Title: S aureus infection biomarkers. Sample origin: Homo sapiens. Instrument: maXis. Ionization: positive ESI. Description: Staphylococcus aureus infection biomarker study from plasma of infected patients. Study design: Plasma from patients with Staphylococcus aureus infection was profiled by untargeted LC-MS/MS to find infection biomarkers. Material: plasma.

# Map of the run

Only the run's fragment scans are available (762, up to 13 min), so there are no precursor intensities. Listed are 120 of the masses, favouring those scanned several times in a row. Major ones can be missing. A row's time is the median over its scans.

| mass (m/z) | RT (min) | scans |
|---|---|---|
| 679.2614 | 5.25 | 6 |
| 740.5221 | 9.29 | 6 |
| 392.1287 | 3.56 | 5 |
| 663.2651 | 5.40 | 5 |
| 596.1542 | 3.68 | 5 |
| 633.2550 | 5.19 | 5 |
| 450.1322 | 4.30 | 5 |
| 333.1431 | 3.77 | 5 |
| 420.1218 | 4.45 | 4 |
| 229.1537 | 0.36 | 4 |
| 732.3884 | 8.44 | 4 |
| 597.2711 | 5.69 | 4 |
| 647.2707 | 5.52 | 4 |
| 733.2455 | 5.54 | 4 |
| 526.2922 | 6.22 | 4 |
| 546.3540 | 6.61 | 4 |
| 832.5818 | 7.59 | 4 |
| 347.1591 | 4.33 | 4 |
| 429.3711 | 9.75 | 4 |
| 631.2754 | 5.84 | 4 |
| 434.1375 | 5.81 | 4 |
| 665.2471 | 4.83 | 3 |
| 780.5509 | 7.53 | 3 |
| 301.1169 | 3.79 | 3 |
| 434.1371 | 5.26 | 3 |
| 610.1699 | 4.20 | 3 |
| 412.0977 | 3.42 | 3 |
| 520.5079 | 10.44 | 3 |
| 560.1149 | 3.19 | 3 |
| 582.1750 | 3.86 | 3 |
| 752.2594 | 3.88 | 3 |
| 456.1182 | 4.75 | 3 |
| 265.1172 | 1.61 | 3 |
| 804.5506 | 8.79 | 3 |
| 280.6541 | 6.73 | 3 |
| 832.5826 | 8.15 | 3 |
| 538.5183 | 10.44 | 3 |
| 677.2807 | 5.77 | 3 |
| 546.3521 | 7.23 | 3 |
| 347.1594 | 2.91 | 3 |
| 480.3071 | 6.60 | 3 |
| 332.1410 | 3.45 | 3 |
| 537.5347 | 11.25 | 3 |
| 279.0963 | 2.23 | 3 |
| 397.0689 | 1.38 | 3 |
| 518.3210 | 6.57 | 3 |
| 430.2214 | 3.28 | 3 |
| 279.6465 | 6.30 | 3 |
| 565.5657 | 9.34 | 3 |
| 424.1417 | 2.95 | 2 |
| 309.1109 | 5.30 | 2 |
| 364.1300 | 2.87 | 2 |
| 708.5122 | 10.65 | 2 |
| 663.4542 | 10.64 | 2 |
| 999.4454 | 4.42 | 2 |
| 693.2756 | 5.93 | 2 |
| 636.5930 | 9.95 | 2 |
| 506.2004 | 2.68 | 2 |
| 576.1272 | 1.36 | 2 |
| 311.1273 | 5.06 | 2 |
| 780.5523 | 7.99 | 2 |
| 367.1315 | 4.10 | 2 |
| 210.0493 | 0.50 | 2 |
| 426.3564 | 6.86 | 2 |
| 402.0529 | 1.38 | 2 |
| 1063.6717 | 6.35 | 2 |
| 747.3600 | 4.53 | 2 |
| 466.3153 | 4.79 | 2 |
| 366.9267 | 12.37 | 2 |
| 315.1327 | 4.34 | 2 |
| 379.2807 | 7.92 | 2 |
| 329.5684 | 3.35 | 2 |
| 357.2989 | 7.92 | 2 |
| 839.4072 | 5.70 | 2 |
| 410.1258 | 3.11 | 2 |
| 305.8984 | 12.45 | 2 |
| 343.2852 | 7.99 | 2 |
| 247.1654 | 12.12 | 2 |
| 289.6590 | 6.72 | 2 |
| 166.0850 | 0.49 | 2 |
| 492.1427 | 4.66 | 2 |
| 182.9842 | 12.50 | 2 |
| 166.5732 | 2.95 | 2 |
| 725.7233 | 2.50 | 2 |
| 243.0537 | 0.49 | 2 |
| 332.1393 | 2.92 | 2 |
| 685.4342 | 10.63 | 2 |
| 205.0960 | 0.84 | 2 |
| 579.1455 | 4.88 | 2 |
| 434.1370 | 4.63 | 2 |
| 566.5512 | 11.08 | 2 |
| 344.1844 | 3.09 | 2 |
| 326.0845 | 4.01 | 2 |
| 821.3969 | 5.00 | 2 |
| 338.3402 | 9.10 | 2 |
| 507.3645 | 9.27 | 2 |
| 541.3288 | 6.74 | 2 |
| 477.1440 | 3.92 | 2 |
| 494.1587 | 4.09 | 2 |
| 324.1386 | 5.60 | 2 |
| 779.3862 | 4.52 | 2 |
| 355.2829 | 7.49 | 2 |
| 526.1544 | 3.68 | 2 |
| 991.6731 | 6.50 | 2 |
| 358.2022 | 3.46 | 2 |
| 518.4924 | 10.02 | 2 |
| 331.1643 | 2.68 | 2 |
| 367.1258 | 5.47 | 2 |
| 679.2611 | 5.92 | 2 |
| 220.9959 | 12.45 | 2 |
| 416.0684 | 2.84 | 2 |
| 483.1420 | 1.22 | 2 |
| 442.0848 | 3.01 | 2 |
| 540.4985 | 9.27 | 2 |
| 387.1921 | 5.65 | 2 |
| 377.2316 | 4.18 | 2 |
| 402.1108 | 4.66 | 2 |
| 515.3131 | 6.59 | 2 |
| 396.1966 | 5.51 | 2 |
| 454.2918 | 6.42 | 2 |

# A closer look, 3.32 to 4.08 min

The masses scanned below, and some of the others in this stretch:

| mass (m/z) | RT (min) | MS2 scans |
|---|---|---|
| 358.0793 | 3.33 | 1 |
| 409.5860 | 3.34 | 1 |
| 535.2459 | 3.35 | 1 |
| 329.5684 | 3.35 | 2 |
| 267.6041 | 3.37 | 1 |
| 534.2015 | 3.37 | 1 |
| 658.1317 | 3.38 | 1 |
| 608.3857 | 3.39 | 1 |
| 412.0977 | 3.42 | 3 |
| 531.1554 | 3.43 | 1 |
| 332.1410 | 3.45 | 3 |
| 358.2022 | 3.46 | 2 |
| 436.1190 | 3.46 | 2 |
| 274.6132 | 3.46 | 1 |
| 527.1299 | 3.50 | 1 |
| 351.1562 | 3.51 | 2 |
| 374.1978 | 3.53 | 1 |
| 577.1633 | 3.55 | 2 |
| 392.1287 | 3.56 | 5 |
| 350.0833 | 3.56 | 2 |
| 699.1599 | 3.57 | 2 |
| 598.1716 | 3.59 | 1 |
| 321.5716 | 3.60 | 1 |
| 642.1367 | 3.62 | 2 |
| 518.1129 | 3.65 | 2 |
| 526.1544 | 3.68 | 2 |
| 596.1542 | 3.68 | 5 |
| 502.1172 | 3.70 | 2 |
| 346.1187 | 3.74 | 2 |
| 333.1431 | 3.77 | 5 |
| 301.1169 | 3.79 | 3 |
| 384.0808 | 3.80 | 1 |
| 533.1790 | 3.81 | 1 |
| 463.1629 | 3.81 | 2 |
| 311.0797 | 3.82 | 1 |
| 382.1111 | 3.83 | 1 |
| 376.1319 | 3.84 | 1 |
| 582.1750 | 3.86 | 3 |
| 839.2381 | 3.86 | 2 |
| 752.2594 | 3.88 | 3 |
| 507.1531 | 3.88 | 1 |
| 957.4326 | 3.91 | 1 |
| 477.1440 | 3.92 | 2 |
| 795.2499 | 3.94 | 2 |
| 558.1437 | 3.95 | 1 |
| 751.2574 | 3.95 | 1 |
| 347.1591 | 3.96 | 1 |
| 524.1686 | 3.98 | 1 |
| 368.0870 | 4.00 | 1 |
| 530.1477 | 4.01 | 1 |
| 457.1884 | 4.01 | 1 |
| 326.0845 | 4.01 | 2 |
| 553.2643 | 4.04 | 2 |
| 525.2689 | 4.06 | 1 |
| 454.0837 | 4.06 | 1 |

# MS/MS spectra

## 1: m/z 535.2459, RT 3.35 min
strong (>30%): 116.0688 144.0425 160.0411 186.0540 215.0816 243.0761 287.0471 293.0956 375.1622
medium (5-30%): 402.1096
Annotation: Small ions: 116.0688 C5H10NO2+. Ranked ion formulas (unconfirmed): C27H39N2O7S+, score 0.09.

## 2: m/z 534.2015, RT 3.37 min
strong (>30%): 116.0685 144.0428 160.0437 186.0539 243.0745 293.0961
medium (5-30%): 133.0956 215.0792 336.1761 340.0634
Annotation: Small ions: 133.0956 C5H13N2O2+.

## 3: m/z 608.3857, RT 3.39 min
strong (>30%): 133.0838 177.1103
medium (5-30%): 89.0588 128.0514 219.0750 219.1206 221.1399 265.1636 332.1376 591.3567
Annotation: Ion formula C26H58NO14+; adduct and structure open. A better scan would help confirm this. Much of the strong signal is not assigned to this ion.

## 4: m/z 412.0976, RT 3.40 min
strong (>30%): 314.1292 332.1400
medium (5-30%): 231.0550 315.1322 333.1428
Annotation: [M+H]+ of C17H18FN3O6S, probably sulfociprofloxacin, O=C(O)c1cn(C2CC2)c2cc(N3CCN(S(=O)(=O)O)CC3)c(F)cc2c1=O. Class: Quinolines and derivatives.
Assigned peaks:
314.1292 C17H17FN3O2+ (H2O4S lost)
332.1400 C17H19FN3O3+ (piece *N1CCN(c2cc3c(cc2F)c(=O)c(C(=O)O)cn3C2CC2)CC1)
Possible structures for C17H18FN3O6S [M+H]+ (probability):
sulfociprofloxacin, O=C(O)c1cn(C2CC2)c2cc(N3CCN(S(=O)(=O)O)CC3)c(F)cc2c1=O 0.77
something else 0.23

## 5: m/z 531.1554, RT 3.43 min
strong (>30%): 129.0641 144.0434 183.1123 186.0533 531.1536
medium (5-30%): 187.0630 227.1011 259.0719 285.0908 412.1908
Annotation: Unknown.

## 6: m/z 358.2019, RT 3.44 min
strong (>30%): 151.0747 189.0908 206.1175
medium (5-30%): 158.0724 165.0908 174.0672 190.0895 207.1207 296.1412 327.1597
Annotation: C21H27NO4, seen as [M+H]+. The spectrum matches Laudanosine, COc1ccc(CC2c3cc(OC)c(OC)cc3CCN2C)cc1OC (MSI level 2). (Organoheterocyclic compounds / Isoquinolines and derivatives).
Assigned peaks:
151.0747 C9H11O2+ (piece *Cc1ccc(OC)c(OC)c1)
165.0908 C10H13O2+
174.0672 C11H10O2+•
189.0908 C12H13O2+
206.1175 C12H16NO2+ (piece *C1c2cc(OC)c(OC)cc2CCN1C)

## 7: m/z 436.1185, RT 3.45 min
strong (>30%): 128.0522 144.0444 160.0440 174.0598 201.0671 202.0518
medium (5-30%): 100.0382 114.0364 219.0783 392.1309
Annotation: Likely formula C19H21N3O7S ([M+H]+, ion C19H22N3O7S+). Class: Carboxylic acids and derivatives.
Assigned peaks:
100.0382 C4H6NO2+
114.0364 C5H8NS+
128.0522 C6H10NS+
144.0444 C9H6NO+
201.0671 C8H13N2O2S+
202.0518 C8H12NO3S+
Possible structures for C19H21N3O7S [M+H]+ (probability):
CC1(C)SC(C(NC(=O)c2c(-c3ccccc3)noc2CO)C(=O)O)NC1C(=O)O (in silico) 0.12
CC1(C)SC(C(NC(=O)c2c(CC(=O)O)[nH]c3ccccc23)C(=O)O)NC1C(=O)O (in silico) 0.07
something else 0.81

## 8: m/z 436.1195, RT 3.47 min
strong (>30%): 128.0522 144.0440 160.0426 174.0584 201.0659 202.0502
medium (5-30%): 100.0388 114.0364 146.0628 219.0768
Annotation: Likely formula C19H21N3O7S ([M+H]+, ion C19H22N3O7S+). Class: Carboxylic acids and derivatives.
Assigned peaks:
100.0388 C4H6NO2+
114.0364 C5H8NS+
128.0522 C6H10NS+
144.0440 C9H6NO+
146.0628 C6H12NOS+
160.0426 C6H10NO2S+
174.0584 C7H12NO2S+
201.0659 C11H9N2O2+
219.0768 C8H15N2O3S+
Possible structures for C19H21N3O7S [M+H]+ (probability):
CC1(C)SC(C(NC(=O)c2c(-c3ccccc3)noc2CO)C(=O)O)NC1C(=O)O (in silico) 0.12
CC1(C)SC(C(NC(=O)c2c(CC(=O)O)[nH]c3ccccc23)C(=O)O)NC1C(=O)O (in silico) 0.07
something else 0.81

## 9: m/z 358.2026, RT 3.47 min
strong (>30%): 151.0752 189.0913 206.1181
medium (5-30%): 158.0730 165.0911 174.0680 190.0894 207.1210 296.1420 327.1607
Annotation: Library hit: Laudanosine; C21H27NO4; [M+H]+; COc1ccc(CC2c3cc(OC)c(OC)cc3CCN2C)cc1OC. Belongs to Organoheterocyclic compounds > Isoquinolines and derivatives.
Assigned peaks:
151.0752 C9H11O2+ (piece *Cc1ccc(OC)c(OC)c1)

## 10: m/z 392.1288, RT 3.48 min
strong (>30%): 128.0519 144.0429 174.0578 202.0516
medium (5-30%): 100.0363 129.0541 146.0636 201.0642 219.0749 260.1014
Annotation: Likely formula C18H21N3O5S ([M+H]+, ion C18H22N3O5S+). Class: Carboxylic acids and derivatives.
Assigned peaks:
128.0519 C6H10NS+
144.0429 C9H6NO+
146.0636 C6H12NOS+
174.0578 C7H12NO2S+
201.0642 C11H9N2O2+
202.0516 C8H12NO3S+
219.0749 C11H11N2O3+
260.1014 C13H14N3O3+
Possible structures for C18H21N3O5S [M+H]+ (probability):
CC1(C)SC(CNC(=O)c2c(-c3ccccc3)noc2CO)NC1C(=O)O (in silico) 0.21
something else 0.79

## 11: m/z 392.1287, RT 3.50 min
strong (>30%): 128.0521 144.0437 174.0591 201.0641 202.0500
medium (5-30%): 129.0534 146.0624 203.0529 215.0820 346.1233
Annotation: Likely formula C18H21N3O5S ([M+H]+, ion C18H22N3O5S+). Class: Carboxylic acids and derivatives.
Assigned peaks:
128.0521 C6H10NS+
144.0437 C9H6NO+
146.0624 C6H12NOS+
201.0641 C11H9N2O2+
202.0500 C11H8NO3+
215.0820 C9H15N2O2S+
Possible structures for C18H21N3O5S [M+H]+ (probability):
CC1(C)SC(CNC(=O)c2c(-c3ccccc3)noc2CO)NC1C(=O)O (in silico) 0.21
something else 0.79

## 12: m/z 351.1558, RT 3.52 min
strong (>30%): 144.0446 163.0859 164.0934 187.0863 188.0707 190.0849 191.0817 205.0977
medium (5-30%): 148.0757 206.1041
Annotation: Mass differences fit C6H10O4 to 205.0977, C8H13NO5 to 148.0757.

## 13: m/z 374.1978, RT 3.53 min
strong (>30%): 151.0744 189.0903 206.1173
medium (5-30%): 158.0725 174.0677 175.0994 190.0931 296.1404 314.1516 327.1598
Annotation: Likely formula C21H27NO5 ([M+H]+, ion C21H28NO5+). Class: Isoquinolines and derivatives.
Assigned peaks:
151.0744 C9H11O2+
158.0725 C11H10O+•
189.0903 C12H13O2+
206.1173 C12H16NO2+
296.1404 C19H20O3+•
Possible structures for C21H27NO5 [M+H]+ (probability):
COc1ccc(CC2c3cc(OC)c(OC)cc3CC[N+]2(C)[O-])cc1OC (in silico) 0.18
something else 0.82

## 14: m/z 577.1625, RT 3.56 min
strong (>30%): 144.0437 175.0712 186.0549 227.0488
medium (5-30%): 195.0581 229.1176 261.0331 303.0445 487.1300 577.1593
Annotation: Ranked ion formulas (unconfirmed): C19H34N2O16P+, score 0.29; C30H29N2O8S+, score 0.18.

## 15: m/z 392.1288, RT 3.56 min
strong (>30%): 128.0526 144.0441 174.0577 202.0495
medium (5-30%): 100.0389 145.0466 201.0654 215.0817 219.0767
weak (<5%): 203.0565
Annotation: Likely formula C18H21N3O5S ([M+H]+, ion C18H22N3O5S+). Class: Carboxylic acids and derivatives.
Assigned peaks:
100.0389 C4H6NO2+
128.0526 C6H10NS+
144.0441 C9H6NO+
174.0577 C7H12NO2S+
201.0654 C11H9N2O2+
202.0495 C11H8NO3+
Possible structures for C18H21N3O5S [M+H]+ (probability):
CC1(C)SC(CNC(=O)c2c(-c3ccccc3)noc2CO)NC1C(=O)O (in silico) 0.21
something else 0.79

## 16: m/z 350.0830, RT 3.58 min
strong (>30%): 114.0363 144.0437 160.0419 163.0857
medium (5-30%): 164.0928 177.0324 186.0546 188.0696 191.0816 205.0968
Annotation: Ranked ion formulas (unconfirmed): C12H20N3O5S2+, score 0.12.

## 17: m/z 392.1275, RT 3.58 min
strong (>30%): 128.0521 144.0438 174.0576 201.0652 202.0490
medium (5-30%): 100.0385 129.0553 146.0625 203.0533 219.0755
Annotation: Likely formula C18H21N3O5S ([M+H]+, ion C18H22N3O5S+). Class: Carboxylic acids and derivatives.
Assigned peaks:
100.0385 C4H6NO2+
128.0521 C6H10NS+
144.0438 C9H6NO+
146.0625 C6H12NOS+
174.0576 C7H12NO2S+
201.0652 C11H9N2O2+
219.0755 C11H11N2O3+
Possible structures for C18H21N3O5S [M+H]+ (probability):
CC1(C)SC(CNC(=O)c2c(-c3ccccc3)noc2CO)NC1C(=O)O (in silico) 0.21
something else 0.79

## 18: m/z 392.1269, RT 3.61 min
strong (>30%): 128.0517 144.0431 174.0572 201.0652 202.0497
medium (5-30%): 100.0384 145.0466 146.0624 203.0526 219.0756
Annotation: Likely formula C18H21N3O5S ([M+H]+, ion C18H22N3O5S+). Class: Carboxylic acids and derivatives.
Assigned peaks:
100.0384 C4H6NO2+
128.0517 C6H10NS+
144.0431 C9H6NO+
146.0624 C6H12NOS+
174.0572 C7H12NO2S+
201.0652 C11H9N2O2+
202.0497 C11H8NO3+
219.0756 C11H11N2O3+
Possible structures for C18H21N3O5S [M+H]+ (probability):
CC1(C)SC(CNC(=O)c2c(-c3ccccc3)noc2CO)NC1C(=O)O (in silico) 0.21
something else 0.79

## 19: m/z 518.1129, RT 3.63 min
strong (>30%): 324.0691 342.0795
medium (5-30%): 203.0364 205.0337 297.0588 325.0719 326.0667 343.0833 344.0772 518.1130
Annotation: Tentatively 1-hydroxymidazolam beta-glucuronide, O=C(O)C1OC(OCc2ncc3n2-c2ccc(Cl)cc2C(c2ccccc2F)=NC3)C(O)C(O)C1O or a related isomer (C24H21ClFN3O7, [M+H]+). Class: Benzodiazepines.
Assigned peaks:
205.0337 C7H9O7+
518.1130 C24H22ClFN3O7+ precursor

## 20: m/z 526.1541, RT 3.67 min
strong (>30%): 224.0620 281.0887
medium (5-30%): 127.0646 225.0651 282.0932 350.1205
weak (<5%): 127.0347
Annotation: Likely formula C22H22F3N5O7 ([M+H]+, ion C22H23F3N5O7+).
Assigned peaks:
350.1205 C16H15F3N5O+
Possible structures for C22H22F3N5O7 [M+H]+ (probability):
CC(c1ncncc1F)C(Cn1cncn1)(OC1OC(C(=O)O)C(O)C(O)C1O)c1ccc(F)cc1F (in silico) 0.18
something else 0.82

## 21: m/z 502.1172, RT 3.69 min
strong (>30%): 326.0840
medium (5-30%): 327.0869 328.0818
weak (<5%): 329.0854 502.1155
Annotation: [M+H]+ of C24H21ClFN3O6; best candidate, uncertain: Cc1n2c(c[n+]1C1OC(C(=O)[O-])C(O)C(O)C1O)CN=C(c1ccccc1F)c1cc(Cl)ccc1-2. Class: Benzodiazepines.
Assigned peaks:
326.0840 C18H14ClFN3+
502.1155 C24H22ClFN3O6+ precursor
Possible structures for C24H21ClFN3O6 [M+H]+ (probability):
Cc1n2c(c[n+]1C1OC(C(=O)[O-])C(O)C(O)C1O)CN=C(c1ccccc1F)c1cc(Cl)ccc1-2 0.70
something else 0.30

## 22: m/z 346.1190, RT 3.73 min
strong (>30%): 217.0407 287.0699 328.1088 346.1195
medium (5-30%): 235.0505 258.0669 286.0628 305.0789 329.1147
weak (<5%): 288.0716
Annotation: [M+H]+ of C17H16FN3O4, probably 3-oxociprofloxacin, O=C1CN(c2cc3c(cc2F)c(=O)c(C(=O)O)cn3C2CC2)CCN1. Class: Quinolines and derivatives.
Assigned peaks:
217.0407 C11H6FN2O2+
235.0505 C11H8FN2O3+
286.0628 C16H11FO4+•
287.0699 C16H12FO4+ (CH5N3 lost)
305.0789 C14H12FN3O4+•
328.1088 C17H15FN3O3+ (H2O lost)
346.1195 C17H17FN3O4+ precursor
Possible structures for C17H16FN3O4 [M+H]+ (probability):
3-oxociprofloxacin, O=C1CN(c2cc3c(cc2F)c(=O)c(C(=O)O)cn3C2CC2)CCN1 0.70
something else 0.30

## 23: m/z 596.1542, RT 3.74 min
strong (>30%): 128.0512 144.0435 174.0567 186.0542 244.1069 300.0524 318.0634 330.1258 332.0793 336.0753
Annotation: Likely formula C25H29N3O12S ([M+H]+, ion C25H30N3O12S+). Class: Carboxylic acids and derivatives.
Assigned peaks:
128.0512 C6H10NS+
144.0435 C9H6NO+
174.0567 C7H12NO2S+
244.1069 C13H14N3O2+
Possible structures for C25H29N3O12S [M+H]+ (probability):
Cc1onc(-c2ccccc2)c1C(=O)NC(C(=O)O)C1NC(C(=O)OC2OC(C(=O)O)C(O)C(O)C2O)C(C)(C)S1 (in silico) 0.17
something else 0.83

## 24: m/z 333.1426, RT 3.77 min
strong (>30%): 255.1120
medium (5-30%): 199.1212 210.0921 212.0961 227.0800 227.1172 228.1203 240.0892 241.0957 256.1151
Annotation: Likely formula C17H20N2O5 ([M+H]+, ion C17H21N2O5+).
Assigned peaks:
199.1212 C13H15N2+
227.0800 C13H11N2O2+
227.1172 C14H15N2O+
240.0892 C14H12N2O2+•
241.0957 C14H13N2O2+ (C3H8O3 lost)
255.1120 C15H15N2O2+ (C2H6O3 lost)

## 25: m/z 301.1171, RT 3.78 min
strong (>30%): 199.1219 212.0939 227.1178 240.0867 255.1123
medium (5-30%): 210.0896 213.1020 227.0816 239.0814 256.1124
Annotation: Likely formula C16H16N2O4 ([M+H]+, ion C16H17N2O4+).
Assigned peaks:
199.1219 C13H15N2+
210.0896 C14H12NO+ (C2H5NO3 lost)
212.0939 C13H12N2O+•
213.1020 C13H13N2O+ (C3H4O3 lost)
227.0816 C13H11N2O2+ (C3H6O2 lost)
227.1178 C14H15N2O+ (C2H2O3 lost)
239.0814 C14H11N2O2+ (C2H6O2 lost)
240.0867 C14H12N2O2+•
255.1123 C15H15N2O2+ (CH2O2 lost)

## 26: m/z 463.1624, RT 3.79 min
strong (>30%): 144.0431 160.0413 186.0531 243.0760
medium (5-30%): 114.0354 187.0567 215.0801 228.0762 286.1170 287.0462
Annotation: Best ion formula, uncertain: C21H27N4O6S+.
Assigned peaks:
114.0354 C5H8NS+
144.0431 C9H6NO+
160.0413 C6H10NO2S+
228.0762 C12H10N3O2+
243.0760 C13H11N2O3+
286.1170 C15H16N3O3+
287.0462 C14H11N2O3S+
Possible structures for C21H26N4O6S [M+H]+ (probability):
Cc1onc(-c2ccccc2)c1C(=O)NC(C(=O)NCCO)C1NC(C(=O)O)C(C)(C)S1 (in silico) 0.13
something else 0.87

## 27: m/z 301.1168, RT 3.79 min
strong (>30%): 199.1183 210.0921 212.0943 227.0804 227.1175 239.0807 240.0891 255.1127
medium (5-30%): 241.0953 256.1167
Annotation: Likely formula C16H16N2O4 ([M+H]+, ion C16H17N2O4+).
Assigned peaks:
212.0943 C13H12N2O+•
227.0804 C13H11N2O2+ (C3H6O2 lost)
227.1175 C14H15N2O+ (C2H2O3 lost)
239.0807 C14H11N2O2+ (C2H6O2 lost)
240.0891 C14H12N2O2+•
255.1127 C15H15N2O2+ (CH2O2 lost)

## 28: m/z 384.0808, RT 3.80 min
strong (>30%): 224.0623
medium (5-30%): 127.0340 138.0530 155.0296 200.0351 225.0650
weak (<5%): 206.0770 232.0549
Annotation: [M+H]+ of C16H15F2N3O4S; best candidate, uncertain: Pantoprazole, COc1ccnc(CS(=O)c2nc3cc(OC(F)F)ccc3[nH]2)c1OC. Class: Benzimidazoles.
Assigned peaks:
127.0340 C7H5F2+
138.0530 C7H8NO2+
155.0296 C8H5F2O+
206.0770 C12H10F2N+
Possible structures for C16H15F2N3O4S [M+H]+ (probability):
Pantoprazole, COc1ccnc(CS(=O)c2nc3cc(OC(F)F)ccc3[nH]2)c1OC 0.66
COc1ccnc(CS(=O)c2nc3ccc(C(O)(F)F)cc3[nH]2)c1OC 0.06
COc1ccnc(CS(=O)n2cnc3cc(OC(F)F)ccc32)c1OC 0.03
something else 0.25

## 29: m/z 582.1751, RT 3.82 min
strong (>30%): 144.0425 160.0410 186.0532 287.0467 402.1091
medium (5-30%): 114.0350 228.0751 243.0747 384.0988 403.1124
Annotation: Likely formula C25H31N3O11S ([M+H]+, ion C25H32N3O11S+). Class: Carboxylic acids and derivatives.
Assigned peaks:
144.0425 C9H6NO+
160.0410 C6H10NO2S+
228.0751 C12H10N3O2+
243.0747 C13H11N2O3+
402.1091 C19H20N3O5S+
Possible structures for C25H31N3O11S [M+H]+ (probability):
Cc1onc(-c2ccccc2)c1C(=O)NC(C(=O)OC1OC(CO)C(O)C(O)C1O)C1NC(C(=O)O)C(C)(C)S1 (in silico) 0.11
Cc1onc(-c2ccccc2)c1C(=O)NC(C(=O)O)C1NC(C(=O)OC2OC(CO)C(O)C(O)C2O)C(C)(C)S1 (in silico) 0.08
something else 0.81

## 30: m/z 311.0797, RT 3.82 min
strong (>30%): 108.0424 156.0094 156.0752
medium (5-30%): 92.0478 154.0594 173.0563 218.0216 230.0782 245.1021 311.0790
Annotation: [M+H]+ of C12H14N4O4S, probably Sulfadimethoxine, COc1cc(NS(=O)(=O)c2ccc(N)cc2)nc(OC)n1. Class: Benzene and substituted derivatives.
Assigned peaks:
92.0478 C6H6N+ (piece *c1ccc(N)cc1)
108.0424 C4H4N4+•
154.0594 C6H8N3O2+ (piece *Nc1cc(OC)nc(OC)n1)
156.0752 C6H10N3O2+ (piece *Nc1cc(OC)nc(OC)n1)
173.0563 C9H7N3O+•
218.0216 C6H8N3O4S+ (piece *S(=O)(=O)Nc1cc(OC)nc(OC)n1)
245.1021 C12H13N4O2+ (H2O2S lost)
311.0790 C12H15N4O4S+ precursor
Possible structures for C12H14N4O4S [M+H]+ (probability):
Sulfadimethoxine, COc1cc(NS(=O)(=O)c2ccc(N)cc2)nc(OC)n1 0.78
sulphamoprine, COc1cc(OC)nc(NS(=O)(=O)c2ccc(N)cc2)n1 0.09
Sulfadoxine, COc1ncnc(NS(=O)(=O)c2ccc(N)cc2)c1OC 0.05
something else 0.08

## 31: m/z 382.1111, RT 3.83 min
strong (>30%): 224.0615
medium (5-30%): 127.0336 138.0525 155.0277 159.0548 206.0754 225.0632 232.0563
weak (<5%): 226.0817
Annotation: Likely formula C16H14F3N5O3 ([M+H]+, ion C16H15F3N5O3+). Class: Benzene and substituted derivatives.
Assigned peaks:
127.0336 C7H5F2+
206.0754 C12H10F2N+
226.0817 C12H11F3N+

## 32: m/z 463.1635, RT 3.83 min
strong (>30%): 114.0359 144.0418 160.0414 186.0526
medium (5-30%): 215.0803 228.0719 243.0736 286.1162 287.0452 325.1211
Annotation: Best ion formula, uncertain: C21H27N4O6S+.
Assigned peaks:
114.0359 C5H8NS+
160.0414 C6H10NO2S+
228.0719 C9H12N2O5+•
286.1162 C15H16N3O3+
287.0452 C14H11N2O3S+
325.1211 C15H21N2O4S+
Possible structures for C21H26N4O6S [M+H]+ (probability):
Cc1onc(-c2ccccc2)c1C(=O)NC(C(=O)NCCO)C1NC(C(=O)O)C(C)(C)S1 (in silico) 0.13
something else 0.87

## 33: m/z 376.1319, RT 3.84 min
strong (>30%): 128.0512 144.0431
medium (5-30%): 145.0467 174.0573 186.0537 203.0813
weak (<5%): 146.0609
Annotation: [M+H]+ of C18H21N3O4S; best candidate, uncertain: Cc1onc(-c2ccccc2)c1C(=O)NCC1NC(C(=O)O)C(C)(C)S1. Class: Carboxylic acids and derivatives.
Assigned peaks:
128.0512 C6H10NS+
144.0431 C9H6NO+
174.0573 C7H12NO2S+
203.0813 C11H11N2O2+
Possible structures for C18H21N3O4S [M+H]+ (probability):
Cc1onc(-c2ccccc2)c1C(=O)NCC1NC(C(=O)O)C(C)(C)S1 0.69
something else 0.31

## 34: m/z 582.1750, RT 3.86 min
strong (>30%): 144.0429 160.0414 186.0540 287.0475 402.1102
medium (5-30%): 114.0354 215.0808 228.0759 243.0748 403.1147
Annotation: Likely formula C25H31N3O11S ([M+H]+, ion C25H32N3O11S+). Class: Carboxylic acids and derivatives.
Assigned peaks:
114.0354 C5H8NS+
144.0429 C9H6NO+
160.0414 C6H10NO2S+
215.0808 C12H11N2O2+
228.0759 C12H10N3O2+
243.0748 C13H11N2O3+
402.1102 C19H20N3O5S+
Possible structures for C25H31N3O11S [M+H]+ (probability):
Cc1onc(-c2ccccc2)c1C(=O)NC(C(=O)OC1OC(CO)C(O)C(O)C1O)C1NC(C(=O)O)C(C)(C)S1 (in silico) 0.11
Cc1onc(-c2ccccc2)c1C(=O)NC(C(=O)O)C1NC(C(=O)OC2OC(CO)C(O)C(O)C2O)C(C)(C)S1 (in silico) 0.08
something else 0.81

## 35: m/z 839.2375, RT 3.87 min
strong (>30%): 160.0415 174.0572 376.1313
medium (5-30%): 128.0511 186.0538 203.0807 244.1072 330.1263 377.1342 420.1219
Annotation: [2M+H]+ of C19H21N3O6S; best candidate, uncertain: Cc1onc(-c2ccccc2)c1C(=O)NC(C(=O)O)C1NC(C(=O)O)C(C)(C)S1. This ion alone may not settle the call.
Assigned peaks:
128.0511 C6H10NS+
160.0415 C6H10NO2S+
174.0572 C7H12NO2S+
203.0807 C11H11N2O2+

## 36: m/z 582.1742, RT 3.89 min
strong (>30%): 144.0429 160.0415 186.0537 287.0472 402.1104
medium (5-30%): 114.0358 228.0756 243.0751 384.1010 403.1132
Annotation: Likely formula C25H31N3O11S ([M+H]+, ion C25H32N3O11S+). Class: Carboxylic acids and derivatives.
Assigned peaks:
114.0358 C5H8NS+
144.0429 C9H6NO+
160.0415 C6H10NO2S+
228.0756 C12H10N3O2+
243.0751 C13H11N2O3+
402.1104 C19H20N3O5S+
Possible structures for C25H31N3O11S [M+H]+ (probability):
Cc1onc(-c2ccccc2)c1C(=O)NC(C(=O)OC1OC(CO)C(O)C(O)C1O)C1NC(C(=O)O)C(C)(C)S1 (in silico) 0.11
Cc1onc(-c2ccccc2)c1C(=O)NC(C(=O)O)C1NC(C(=O)OC2OC(CO)C(O)C(O)C2O)C(C)(C)S1 (in silico) 0.08
something else 0.81

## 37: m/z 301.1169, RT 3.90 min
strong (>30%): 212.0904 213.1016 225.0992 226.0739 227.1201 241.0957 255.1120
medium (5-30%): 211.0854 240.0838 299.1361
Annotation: Likely formula C16H16N2O4 ([M+H]+, ion C16H17N2O4+).
Assigned peaks:
211.0854 C13H11N2O+ (C3H6O3 lost)
212.0904 C10H14NO4+ (C6H3N lost)
213.1016 C13H13N2O+ (C3H4O3 lost)
225.0992 C14H13N2O+ (C2H4O3 lost)
241.0957 C14H13N2O2+ (C2H4O2 lost)
255.1120 C15H15N2O2+ (CH2O2 lost)

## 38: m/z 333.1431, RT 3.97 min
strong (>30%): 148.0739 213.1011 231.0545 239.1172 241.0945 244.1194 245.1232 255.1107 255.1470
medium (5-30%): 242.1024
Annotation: Best ion formula, uncertain: C17H21N2O5+. This ion alone may not settle the call.
Assigned peaks:
148.0739 C9H10NO+
213.1011 C13H13N2O+
239.1172 C15H15N2O+ (C2H6O4 lost)
241.0945 C14H13N2O2+ (C3H8O3 lost)
242.1024 C11H16NO5+ (C6H5N lost)
244.1194 C14H16N2O2+•
255.1107 C15H15N2O2+ (C2H6O3 lost)
255.1470 C16H19N2O+ (CH2O4 lost)

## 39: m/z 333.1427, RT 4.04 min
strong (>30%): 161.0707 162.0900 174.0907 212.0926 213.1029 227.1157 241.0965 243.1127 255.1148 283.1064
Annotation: Best ion formula, uncertain: C17H21N2O5+. This ion alone may not settle the call.
Assigned peaks:
161.0707 C9H9N2O+
162.0900 C10H12NO+
174.0907 C11H12NO+
212.0926 C13H12N2O+•
227.1157 C14H15N2O+
241.0965 C14H13N2O2+ (C3H8O3 lost)
243.1127 C14H15N2O2+ (C3H6O3 lost)
283.1064 C16H15N2O3+

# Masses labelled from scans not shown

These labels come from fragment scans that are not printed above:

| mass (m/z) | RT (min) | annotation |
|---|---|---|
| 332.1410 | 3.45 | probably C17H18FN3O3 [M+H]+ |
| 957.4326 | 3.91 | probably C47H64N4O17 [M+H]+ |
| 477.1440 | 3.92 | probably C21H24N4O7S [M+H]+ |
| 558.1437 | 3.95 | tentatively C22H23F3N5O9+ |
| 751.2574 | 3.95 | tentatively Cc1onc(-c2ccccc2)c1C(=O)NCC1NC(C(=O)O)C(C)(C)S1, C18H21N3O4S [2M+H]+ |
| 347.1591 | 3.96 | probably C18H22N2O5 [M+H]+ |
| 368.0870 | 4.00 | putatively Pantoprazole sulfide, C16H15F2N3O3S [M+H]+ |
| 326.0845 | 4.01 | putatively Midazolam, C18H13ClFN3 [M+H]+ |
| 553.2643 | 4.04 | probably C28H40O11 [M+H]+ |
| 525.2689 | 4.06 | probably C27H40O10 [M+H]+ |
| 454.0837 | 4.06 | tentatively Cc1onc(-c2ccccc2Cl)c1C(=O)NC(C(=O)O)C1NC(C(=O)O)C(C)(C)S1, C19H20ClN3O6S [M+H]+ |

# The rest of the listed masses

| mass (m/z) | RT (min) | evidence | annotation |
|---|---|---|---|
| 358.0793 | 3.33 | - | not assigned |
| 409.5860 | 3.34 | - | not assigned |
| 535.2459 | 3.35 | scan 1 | not assigned |
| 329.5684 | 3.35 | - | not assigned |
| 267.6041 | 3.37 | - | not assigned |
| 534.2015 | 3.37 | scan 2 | not assigned |
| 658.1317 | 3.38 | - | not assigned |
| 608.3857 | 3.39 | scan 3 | probably C26H58NO14+ (the spectrum may be mixed) |
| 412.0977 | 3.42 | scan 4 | likely sulfociprofloxacin, C17H18FN3O6S [M+H]+ |
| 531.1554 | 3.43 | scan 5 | not assigned |
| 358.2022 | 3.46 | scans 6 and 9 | putatively Laudanosine, C21H27NO4 [M+H]+ |
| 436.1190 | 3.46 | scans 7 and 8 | probably C19H21N3O7S [M+H]+ |
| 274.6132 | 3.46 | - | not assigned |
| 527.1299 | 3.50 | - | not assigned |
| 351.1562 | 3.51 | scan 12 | not assigned |
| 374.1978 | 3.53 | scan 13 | probably C21H27NO5 [M+H]+ |
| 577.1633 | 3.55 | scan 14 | not assigned |
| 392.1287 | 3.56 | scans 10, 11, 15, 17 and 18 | probably C18H21N3O5S [M+H]+ |
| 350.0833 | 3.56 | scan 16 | not assigned |
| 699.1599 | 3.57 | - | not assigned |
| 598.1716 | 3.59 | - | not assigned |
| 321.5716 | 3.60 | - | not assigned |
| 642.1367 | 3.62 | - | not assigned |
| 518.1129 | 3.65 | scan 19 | tentatively 1-hydroxymidazolam beta-glucuronide or an isomer, C24H21ClFN3O7 [M+H]+ |
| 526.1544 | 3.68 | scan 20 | probably C22H22F3N5O7 [M+H]+ |
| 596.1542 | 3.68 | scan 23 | probably C25H29N3O12S [M+H]+ |
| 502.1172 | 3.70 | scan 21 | tentatively Cc1n2c(c[n+]1C1OC(C(=O)[O-])C(O)C(O)C1O)CN=C(c1ccccc1F)c1cc(Cl)ccc1-2, C24H21ClFN3O6 [M+H]+ |
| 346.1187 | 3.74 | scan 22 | likely 3-oxociprofloxacin, C17H16FN3O4 [M+H]+ |
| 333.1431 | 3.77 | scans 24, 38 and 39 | probably C17H20N2O5 [M+H]+ |
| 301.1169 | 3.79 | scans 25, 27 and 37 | probably C16H16N2O4 [M+H]+ |
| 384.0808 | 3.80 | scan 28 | tentatively Pantoprazole, C16H15F2N3O4S [M+H]+ |
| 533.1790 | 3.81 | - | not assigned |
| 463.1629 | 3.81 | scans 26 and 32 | tentatively C21H27N4O6S+ |
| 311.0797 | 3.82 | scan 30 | likely Sulfadimethoxine, C12H14N4O4S [M+H]+, often an added standard |
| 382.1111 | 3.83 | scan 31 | probably C16H14F3N5O3 [M+H]+ |
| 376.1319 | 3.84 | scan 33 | tentatively Cc1onc(-c2ccccc2)c1C(=O)NCC1NC(C(=O)O)C(C)(C)S1, C18H21N3O4S [M+H]+ |
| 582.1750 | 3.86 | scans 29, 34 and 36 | probably C25H31N3O11S [M+H]+ |
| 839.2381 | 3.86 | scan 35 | tentatively Cc1onc(-c2ccccc2)c1C(=O)NC(C(=O)O)C1NC(C(=O)O)C(C)(C)S1, C19H21N3O6S [2M+H]+ |
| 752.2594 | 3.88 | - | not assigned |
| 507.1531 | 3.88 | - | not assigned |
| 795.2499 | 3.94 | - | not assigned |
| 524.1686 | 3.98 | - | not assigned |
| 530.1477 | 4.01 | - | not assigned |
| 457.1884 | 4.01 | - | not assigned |